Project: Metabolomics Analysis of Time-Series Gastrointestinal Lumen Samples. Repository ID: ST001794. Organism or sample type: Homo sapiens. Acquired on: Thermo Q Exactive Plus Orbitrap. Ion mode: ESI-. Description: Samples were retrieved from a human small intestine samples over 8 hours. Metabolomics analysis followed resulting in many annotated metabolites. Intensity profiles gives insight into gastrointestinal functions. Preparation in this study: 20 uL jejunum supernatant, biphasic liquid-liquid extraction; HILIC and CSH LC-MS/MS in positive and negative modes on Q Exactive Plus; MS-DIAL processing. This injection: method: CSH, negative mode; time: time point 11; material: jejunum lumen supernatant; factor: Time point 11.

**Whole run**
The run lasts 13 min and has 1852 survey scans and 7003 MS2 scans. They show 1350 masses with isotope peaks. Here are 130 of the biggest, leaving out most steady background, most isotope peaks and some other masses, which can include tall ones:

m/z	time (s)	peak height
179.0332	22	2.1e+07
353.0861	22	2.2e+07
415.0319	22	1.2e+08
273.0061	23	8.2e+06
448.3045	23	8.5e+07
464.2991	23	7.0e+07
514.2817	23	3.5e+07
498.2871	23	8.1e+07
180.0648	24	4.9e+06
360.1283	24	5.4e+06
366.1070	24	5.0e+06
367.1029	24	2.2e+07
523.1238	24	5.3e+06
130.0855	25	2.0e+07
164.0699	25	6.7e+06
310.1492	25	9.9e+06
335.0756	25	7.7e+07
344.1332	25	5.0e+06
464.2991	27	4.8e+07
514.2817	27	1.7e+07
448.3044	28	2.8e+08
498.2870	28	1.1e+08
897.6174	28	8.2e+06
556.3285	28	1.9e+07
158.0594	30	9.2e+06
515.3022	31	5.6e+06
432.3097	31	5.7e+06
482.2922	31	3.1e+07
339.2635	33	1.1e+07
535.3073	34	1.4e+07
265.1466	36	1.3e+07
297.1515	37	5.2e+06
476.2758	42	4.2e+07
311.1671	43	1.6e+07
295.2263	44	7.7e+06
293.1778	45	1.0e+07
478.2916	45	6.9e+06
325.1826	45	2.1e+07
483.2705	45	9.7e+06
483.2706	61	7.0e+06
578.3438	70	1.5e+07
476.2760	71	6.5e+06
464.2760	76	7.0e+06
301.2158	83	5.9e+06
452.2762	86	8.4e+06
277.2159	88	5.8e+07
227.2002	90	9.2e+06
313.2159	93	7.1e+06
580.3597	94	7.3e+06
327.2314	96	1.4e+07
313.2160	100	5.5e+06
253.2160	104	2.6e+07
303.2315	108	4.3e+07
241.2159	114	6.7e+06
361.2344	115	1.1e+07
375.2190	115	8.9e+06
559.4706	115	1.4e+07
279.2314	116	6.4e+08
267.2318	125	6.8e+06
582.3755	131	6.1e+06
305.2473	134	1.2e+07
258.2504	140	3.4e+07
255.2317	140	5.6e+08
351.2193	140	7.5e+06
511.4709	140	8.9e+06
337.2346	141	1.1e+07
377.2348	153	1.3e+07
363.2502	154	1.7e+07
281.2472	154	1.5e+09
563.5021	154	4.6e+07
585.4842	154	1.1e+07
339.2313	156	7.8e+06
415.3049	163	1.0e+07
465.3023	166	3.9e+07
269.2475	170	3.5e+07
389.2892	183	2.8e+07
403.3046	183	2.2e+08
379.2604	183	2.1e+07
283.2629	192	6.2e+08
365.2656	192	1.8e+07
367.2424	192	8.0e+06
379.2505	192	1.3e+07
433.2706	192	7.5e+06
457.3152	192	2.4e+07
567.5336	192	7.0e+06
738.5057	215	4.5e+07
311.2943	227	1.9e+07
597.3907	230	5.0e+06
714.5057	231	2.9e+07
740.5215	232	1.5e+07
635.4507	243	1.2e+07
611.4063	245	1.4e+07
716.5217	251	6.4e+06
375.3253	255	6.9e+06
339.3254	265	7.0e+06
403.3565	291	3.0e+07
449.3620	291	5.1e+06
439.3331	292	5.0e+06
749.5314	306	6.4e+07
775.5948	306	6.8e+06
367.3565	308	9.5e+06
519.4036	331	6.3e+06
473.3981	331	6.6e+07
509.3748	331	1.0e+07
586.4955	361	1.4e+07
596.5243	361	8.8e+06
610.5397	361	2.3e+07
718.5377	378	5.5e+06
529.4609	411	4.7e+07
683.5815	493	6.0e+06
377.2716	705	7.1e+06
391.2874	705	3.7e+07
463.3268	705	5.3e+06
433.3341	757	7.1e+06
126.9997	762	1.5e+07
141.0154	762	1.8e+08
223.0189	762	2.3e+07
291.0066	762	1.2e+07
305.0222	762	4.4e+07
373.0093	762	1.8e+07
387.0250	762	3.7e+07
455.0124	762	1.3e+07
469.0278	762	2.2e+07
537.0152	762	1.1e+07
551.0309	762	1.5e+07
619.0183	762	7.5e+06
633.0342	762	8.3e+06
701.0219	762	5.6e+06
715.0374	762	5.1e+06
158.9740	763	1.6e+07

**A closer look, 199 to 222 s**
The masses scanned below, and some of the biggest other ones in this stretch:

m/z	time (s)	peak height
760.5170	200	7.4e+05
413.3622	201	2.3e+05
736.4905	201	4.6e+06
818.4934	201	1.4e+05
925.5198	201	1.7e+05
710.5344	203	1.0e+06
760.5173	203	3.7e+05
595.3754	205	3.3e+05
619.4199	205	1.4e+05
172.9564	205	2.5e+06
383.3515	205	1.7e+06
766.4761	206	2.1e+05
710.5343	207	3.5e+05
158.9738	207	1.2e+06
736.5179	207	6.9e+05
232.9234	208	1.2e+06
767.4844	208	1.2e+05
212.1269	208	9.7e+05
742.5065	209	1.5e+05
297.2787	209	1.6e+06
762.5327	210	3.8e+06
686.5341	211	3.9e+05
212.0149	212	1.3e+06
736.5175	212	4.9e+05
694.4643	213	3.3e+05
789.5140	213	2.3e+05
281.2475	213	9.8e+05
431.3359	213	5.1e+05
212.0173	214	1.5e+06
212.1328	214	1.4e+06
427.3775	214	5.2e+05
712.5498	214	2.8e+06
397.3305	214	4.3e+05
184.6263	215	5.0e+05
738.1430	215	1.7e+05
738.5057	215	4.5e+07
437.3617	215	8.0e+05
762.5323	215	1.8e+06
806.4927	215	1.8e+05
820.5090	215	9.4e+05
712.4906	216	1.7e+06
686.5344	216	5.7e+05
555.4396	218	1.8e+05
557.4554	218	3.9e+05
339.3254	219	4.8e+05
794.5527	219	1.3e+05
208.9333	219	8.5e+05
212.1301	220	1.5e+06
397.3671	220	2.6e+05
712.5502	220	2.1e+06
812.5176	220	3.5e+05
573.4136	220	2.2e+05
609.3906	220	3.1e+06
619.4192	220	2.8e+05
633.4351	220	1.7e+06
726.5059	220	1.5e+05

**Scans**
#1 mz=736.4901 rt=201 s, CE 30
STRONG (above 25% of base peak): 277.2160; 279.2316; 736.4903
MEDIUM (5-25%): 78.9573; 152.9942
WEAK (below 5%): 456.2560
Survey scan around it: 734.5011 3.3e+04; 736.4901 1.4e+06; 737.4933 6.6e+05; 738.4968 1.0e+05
Ion C41H71NO8P-, likely [M-H]- of C41H72NO8P; structure open. Estimated probability 0.99. Class: Glycerophospholipids.
Candidates for C41H72NO8P [M-H]-, with the chance of each:
CCC=CCC=CCC=CCCCCCCCC(=O)OCC(O)COP(=O)(O)OCCNC(=O)CCCCCCCC=CCC=CCCCCC 29%
other 71%
Peak assignments:
m/z 152.9942 C3H6O5P-
m/z 277.2160 C18H29O2-
m/z 279.2316 C18H31O2-
m/z 736.4903 C41H71NO8P- (precursor)

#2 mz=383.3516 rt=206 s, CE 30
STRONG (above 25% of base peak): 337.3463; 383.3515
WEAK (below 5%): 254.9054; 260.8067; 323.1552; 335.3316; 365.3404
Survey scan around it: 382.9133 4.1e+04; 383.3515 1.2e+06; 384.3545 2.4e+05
Ion formula C24H47O3-; adduct and structure open. Estimated probability 1.00. Class: Fatty Acyls.
Peak assignments:
m/z 337.3463 C23H45O- loss of CH2O2
m/z 383.3515 C24H47O3- (precursor)

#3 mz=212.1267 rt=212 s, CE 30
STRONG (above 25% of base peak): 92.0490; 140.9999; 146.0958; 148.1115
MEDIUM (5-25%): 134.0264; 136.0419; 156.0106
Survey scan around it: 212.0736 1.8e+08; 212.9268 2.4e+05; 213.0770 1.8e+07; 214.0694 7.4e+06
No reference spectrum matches. No confident formula. The spectrum may be mixed.

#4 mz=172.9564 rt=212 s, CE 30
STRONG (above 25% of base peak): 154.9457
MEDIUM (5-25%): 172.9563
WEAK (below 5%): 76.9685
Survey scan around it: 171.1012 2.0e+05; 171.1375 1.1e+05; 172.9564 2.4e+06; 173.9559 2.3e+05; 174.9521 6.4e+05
Tentative composition C7H3Cl2O-. Possibly formed in the source. Estimated probability 0.83.

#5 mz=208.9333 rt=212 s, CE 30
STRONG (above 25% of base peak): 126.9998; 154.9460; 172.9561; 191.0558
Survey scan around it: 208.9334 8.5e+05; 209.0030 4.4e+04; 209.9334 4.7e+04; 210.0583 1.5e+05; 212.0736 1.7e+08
Tentative composition C7H4Cl3O-. This scan alone may not settle the call.

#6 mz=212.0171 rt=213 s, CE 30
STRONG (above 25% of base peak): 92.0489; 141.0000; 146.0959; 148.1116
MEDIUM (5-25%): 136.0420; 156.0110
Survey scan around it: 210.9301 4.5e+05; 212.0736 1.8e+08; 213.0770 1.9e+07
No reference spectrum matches. No confident formula. The spectrum may be mixed.

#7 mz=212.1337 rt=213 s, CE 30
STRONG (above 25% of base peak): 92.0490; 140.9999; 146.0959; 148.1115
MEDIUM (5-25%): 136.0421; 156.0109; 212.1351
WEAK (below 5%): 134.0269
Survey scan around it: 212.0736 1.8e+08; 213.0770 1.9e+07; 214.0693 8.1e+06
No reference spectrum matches. No confident formula. The spectrum may be mixed.

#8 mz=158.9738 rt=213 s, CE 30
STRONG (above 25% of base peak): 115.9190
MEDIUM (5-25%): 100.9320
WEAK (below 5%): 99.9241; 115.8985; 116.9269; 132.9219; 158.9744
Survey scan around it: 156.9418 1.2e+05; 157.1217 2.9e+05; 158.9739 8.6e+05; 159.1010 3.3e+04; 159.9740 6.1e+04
Reads as inorganic or metal-containing ion. Estimated probability 0.80.

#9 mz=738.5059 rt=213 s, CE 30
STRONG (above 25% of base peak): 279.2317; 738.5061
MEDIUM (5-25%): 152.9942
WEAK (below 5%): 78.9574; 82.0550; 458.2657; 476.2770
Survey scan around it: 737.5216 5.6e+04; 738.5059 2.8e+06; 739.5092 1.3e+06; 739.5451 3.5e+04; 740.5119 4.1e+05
Ion C41H73NO8P-, likely [M-H]- of C41H74NO8P; structure open. Estimated probability 1.00. Class: Glycerophospholipids.
Peak assignments:
m/z 152.9942 C3H6O5P-
m/z 279.2317 C18H31O2-
m/z 738.5061 C41H73NO8P- (precursor)

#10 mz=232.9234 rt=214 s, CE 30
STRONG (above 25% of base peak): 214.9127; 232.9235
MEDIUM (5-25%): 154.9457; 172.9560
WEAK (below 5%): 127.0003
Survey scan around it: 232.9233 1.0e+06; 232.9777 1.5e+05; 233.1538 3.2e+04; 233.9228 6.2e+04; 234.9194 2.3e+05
Reads as inorganic or metal-containing ion. Estimated probability 0.80.

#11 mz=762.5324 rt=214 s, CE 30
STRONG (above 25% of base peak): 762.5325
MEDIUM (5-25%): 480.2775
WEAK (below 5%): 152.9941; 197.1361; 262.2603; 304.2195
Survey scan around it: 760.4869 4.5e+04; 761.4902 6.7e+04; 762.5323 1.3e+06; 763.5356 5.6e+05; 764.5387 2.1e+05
Tentatively CCCCCCCCC=CCCCCCCCC(=O)OC1CCC2(C)C(CCC3C2CC(O)C2(C)C(C(C)CCC(=O)NCCS(=O)(=O)O)CCC32)C1 or a related isomer (C44H77NO7S, [M-H]-). Estimated probability 0.55.
Peak assignments:
m/z 197.1361 C12H21S-
m/z 480.2775 C26H42NO5S-
m/z 762.5325 C44H76NO7S- (precursor)

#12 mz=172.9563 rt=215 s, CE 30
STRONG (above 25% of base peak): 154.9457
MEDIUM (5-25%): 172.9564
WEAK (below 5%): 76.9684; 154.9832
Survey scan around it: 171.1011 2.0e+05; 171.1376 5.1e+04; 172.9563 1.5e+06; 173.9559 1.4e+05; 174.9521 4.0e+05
Tentative composition C7H3Cl2O-. Possibly formed in the source. Estimated probability 0.83.

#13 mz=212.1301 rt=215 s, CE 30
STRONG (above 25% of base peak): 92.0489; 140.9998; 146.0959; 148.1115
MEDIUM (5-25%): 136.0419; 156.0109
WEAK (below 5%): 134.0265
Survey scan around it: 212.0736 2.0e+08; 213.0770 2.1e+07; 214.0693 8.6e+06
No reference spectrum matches. No confident formula. The spectrum may be mixed.

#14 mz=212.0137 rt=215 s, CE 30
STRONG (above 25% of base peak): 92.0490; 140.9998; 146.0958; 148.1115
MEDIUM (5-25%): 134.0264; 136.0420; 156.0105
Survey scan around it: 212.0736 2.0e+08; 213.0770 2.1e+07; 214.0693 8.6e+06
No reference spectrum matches. No confident formula. The spectrum may be mixed.

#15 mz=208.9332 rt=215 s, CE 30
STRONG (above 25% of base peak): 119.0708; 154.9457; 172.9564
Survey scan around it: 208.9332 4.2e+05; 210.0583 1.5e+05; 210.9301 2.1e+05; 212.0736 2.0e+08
Tentative composition C7H4Cl3O-. This scan alone may not settle the call.

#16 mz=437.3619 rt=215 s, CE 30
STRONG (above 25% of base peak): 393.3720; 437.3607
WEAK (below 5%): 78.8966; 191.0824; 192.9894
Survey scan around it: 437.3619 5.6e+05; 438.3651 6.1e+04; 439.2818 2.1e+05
Ion formula C27H49O4-; adduct and structure open. Estimated probability 0.98.
Peak assignments:
m/z 393.3720 C26H49O2- loss of CO2
m/z 437.3607 C27H49O4- (precursor)

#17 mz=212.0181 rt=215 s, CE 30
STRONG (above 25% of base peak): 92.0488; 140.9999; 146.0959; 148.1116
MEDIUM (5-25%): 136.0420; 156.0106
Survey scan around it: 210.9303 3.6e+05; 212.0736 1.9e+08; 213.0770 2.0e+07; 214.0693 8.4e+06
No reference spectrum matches. No confident formula. The spectrum may be mixed.

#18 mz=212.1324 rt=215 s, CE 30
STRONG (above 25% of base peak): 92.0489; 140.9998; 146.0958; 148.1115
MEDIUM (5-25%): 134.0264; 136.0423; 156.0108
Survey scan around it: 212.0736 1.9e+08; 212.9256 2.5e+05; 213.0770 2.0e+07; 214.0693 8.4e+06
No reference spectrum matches. No confident formula. The spectrum may be mixed.

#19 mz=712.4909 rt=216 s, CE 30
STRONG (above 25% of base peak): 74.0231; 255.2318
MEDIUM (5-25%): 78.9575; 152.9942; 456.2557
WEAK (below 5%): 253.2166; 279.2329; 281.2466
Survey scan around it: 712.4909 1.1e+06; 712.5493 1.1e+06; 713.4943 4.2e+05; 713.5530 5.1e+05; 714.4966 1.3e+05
Ion C39H71NO8P-, likely [M-H]- of C39H72NO8P; structure open. Estimated probability 0.78. The spectrum may be mixed.
Candidates for C39H72NO8P [M-H]-, with the chance of each:
CCC=CCC=CCC=CCCCCCCCC(=O)NCCOP(=O)(O)OCC(O)COC(=O)CCCCCCCCCCCCCCC 46%
other 54%
Peak assignments:
m/z 78.9575 O3P-
m/z 152.9942 C3H6O5P-
m/z 255.2318 C16H31O2-
m/z 281.2466 C18H33O2-

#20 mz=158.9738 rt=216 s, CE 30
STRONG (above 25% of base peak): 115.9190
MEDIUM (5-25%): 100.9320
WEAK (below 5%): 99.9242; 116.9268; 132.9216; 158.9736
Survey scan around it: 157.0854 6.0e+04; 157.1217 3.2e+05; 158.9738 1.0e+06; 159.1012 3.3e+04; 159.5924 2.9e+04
Reads as inorganic or metal-containing ion. Estimated probability 0.80.

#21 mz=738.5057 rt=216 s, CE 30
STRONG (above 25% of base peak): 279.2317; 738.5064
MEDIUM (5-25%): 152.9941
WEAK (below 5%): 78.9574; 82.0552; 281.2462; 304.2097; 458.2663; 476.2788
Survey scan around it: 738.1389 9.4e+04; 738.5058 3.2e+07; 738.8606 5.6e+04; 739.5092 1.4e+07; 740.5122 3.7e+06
Ion formula C41H73NO8P-; adduct and structure open. Estimated probability 1.00. Class: Glycerophospholipids.
Peak assignments:
m/z 152.9941 C3H6O5P-
m/z 279.2317 C18H31O2-
m/z 738.5064 C41H73NO8P- (precursor)

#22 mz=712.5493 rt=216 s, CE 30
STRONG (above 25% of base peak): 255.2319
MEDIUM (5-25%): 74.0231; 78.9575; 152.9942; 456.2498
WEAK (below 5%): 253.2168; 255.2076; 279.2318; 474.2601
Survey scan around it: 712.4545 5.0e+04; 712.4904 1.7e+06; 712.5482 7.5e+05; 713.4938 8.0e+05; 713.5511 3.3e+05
Ion C44H74NO6-, likely [M-H]- of C44H75NO6; structure open. Estimated probability 0.76. Class: Steroids and steroid derivatives. This scan alone may not settle the call. The spectrum may be mixed.
Peak assignments:
m/z 74.0231 C2H4NO2-
m/z 255.2319 C16H31O2-

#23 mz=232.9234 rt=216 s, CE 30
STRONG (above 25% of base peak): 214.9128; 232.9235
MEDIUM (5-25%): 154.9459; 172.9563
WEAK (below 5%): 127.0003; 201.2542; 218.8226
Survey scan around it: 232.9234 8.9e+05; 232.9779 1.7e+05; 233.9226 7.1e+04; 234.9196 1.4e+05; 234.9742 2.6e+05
Reads as inorganic or metal-containing ion. Estimated probability 0.80.

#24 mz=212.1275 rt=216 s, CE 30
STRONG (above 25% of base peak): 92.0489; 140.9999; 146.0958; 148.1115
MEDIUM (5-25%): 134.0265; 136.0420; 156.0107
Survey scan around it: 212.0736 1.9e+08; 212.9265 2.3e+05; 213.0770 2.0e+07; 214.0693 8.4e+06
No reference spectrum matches. No confident formula. Mass differences fit CH2O2 + H2O to 148.1115. The spectrum may be mixed.

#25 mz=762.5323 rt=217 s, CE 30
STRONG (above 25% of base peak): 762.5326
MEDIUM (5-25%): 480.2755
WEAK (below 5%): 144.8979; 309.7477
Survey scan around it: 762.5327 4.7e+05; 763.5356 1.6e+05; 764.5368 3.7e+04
Ion C44H76NO7S-, likely [M-H]- of C44H77NO7S; structure open. Estimated probability 0.81.
Candidates for C44H77NO7S [M-H]-, with the chance of each:
CCCCCCCCC=CCCCCCCCC(=O)OC1CCC2(C)C(CCC3C2CC(O)C2(C)C(C(C)CCC(=O)NCCS(=O)(=O)O)CCC32)C1 47%
other 53%
Peak assignments:
m/z 480.2755 C26H42NO5S-
m/z 762.5326 C44H76NO7S- (precursor)

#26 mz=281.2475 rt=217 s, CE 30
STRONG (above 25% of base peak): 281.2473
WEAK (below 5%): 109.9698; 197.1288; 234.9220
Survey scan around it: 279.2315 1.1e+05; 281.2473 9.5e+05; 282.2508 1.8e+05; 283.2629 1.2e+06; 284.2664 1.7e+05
Ion formula C18H33O2-; adduct and structure open. Possibly formed in the source.

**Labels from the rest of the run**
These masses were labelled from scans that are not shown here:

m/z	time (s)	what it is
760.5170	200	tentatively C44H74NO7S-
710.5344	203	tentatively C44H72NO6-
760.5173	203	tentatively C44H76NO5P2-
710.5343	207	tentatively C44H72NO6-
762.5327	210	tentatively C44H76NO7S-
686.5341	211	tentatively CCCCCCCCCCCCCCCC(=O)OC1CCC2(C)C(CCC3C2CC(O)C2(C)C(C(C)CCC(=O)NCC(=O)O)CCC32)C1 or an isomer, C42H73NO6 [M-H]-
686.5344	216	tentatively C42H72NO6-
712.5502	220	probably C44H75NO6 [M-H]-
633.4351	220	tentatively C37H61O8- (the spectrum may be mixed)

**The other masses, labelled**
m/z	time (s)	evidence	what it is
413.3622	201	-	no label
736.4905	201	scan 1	probably C41H72NO8P [M-H]-
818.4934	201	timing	probably [M-H+CH3COONa]- of the molecule that gives 736.4905 (C41H72NO8P)
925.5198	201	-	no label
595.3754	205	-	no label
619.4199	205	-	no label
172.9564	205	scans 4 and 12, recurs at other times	tentatively C7H3Cl2O- (perhaps background, or a peak's tail)
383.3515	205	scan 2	C24H47O3-
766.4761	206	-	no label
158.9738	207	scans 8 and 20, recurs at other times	probably an inorganic or metal-containing ion (perhaps background, or a peak's tail)
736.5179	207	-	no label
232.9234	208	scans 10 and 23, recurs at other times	probably an inorganic or metal-containing ion (perhaps background, or a peak's tail)
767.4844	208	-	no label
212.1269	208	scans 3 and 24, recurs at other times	no label (perhaps background, or a peak's tail)
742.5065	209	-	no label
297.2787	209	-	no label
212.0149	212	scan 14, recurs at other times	no label (perhaps background, or a peak's tail)
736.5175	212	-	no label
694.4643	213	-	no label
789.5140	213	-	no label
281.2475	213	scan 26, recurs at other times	probably C18H33O2- (perhaps background, or a peak's tail)
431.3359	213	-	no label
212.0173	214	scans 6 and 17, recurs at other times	no label (perhaps background, or a peak's tail)
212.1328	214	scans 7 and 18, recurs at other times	no label (perhaps background, or a peak's tail)
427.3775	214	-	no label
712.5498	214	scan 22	probably C44H75NO6 [M-H]- (the spectrum may be mixed)
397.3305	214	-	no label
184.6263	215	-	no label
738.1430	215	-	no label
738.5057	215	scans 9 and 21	probably C41H74NO8P [M-H]-
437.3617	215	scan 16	C27H49O4-
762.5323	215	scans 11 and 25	tentatively CCCCCCCCC=CCCCCCCCC(=O)OC1CCC2(C)C(CCC3C2CC(O)C2(C)C(C(C)CCC(=O)NCCS(=O)(=O)O)CCC32)C1 or an isomer, C44H77NO7S [M-H]-
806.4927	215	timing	probably [M-H+HCOONa]- of the molecule that gives 738.5057 (C41H74NO8P)
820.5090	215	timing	probably [M-H+CH3COONa]- of the molecule that gives 738.5057 (C41H74NO8P)
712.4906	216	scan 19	probably C39H72NO8P [M-H]- (the spectrum may be mixed)
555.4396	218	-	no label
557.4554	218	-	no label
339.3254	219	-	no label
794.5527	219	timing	probably [M-H+CH3COONa]- of the molecule that gives 712.5502 (C44H75NO6)
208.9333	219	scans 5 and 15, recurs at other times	tentatively C7H4Cl3O- (perhaps background, or a peak's tail)
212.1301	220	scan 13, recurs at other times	no label (perhaps background, or a peak's tail)
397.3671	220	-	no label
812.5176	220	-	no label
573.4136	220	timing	probably [M-H]- of the molecule that gives 633.4351 (tentatively C35H58O6)
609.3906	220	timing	probably [M+Cl]- of the molecule that gives 633.4351 (tentatively C35H58O6)
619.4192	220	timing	probably [M+HCOO]- of the molecule that gives 633.4351 (tentatively C35H58O6)
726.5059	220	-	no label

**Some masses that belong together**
- At 201 s, 2 masses probably come from one molecule, C41H72NO8P: 736.4905 [M-H]- and 818.4934 [M-H+CH3COONa]-.
- At 215 s, 3 masses probably come from one molecule, C41H74NO8P: 738.5057 [M-H]-, 806.4927 [M-H+HCOONa]- and 820.5090 [M-H+CH3COONa]-.
- At 220 s, 2 masses probably come from one molecule, C44H75NO6: 712.5502 [M-H]- and 794.5527 [M-H+CH3COONa]-.
- At 220 s, 4 masses probably come from one molecule, C35H58O6: 633.4351 [M+CH3COO]-, 573.4136 [M-H]-, 619.4192 [M+HCOO]- and 609.3906 [M+Cl]-.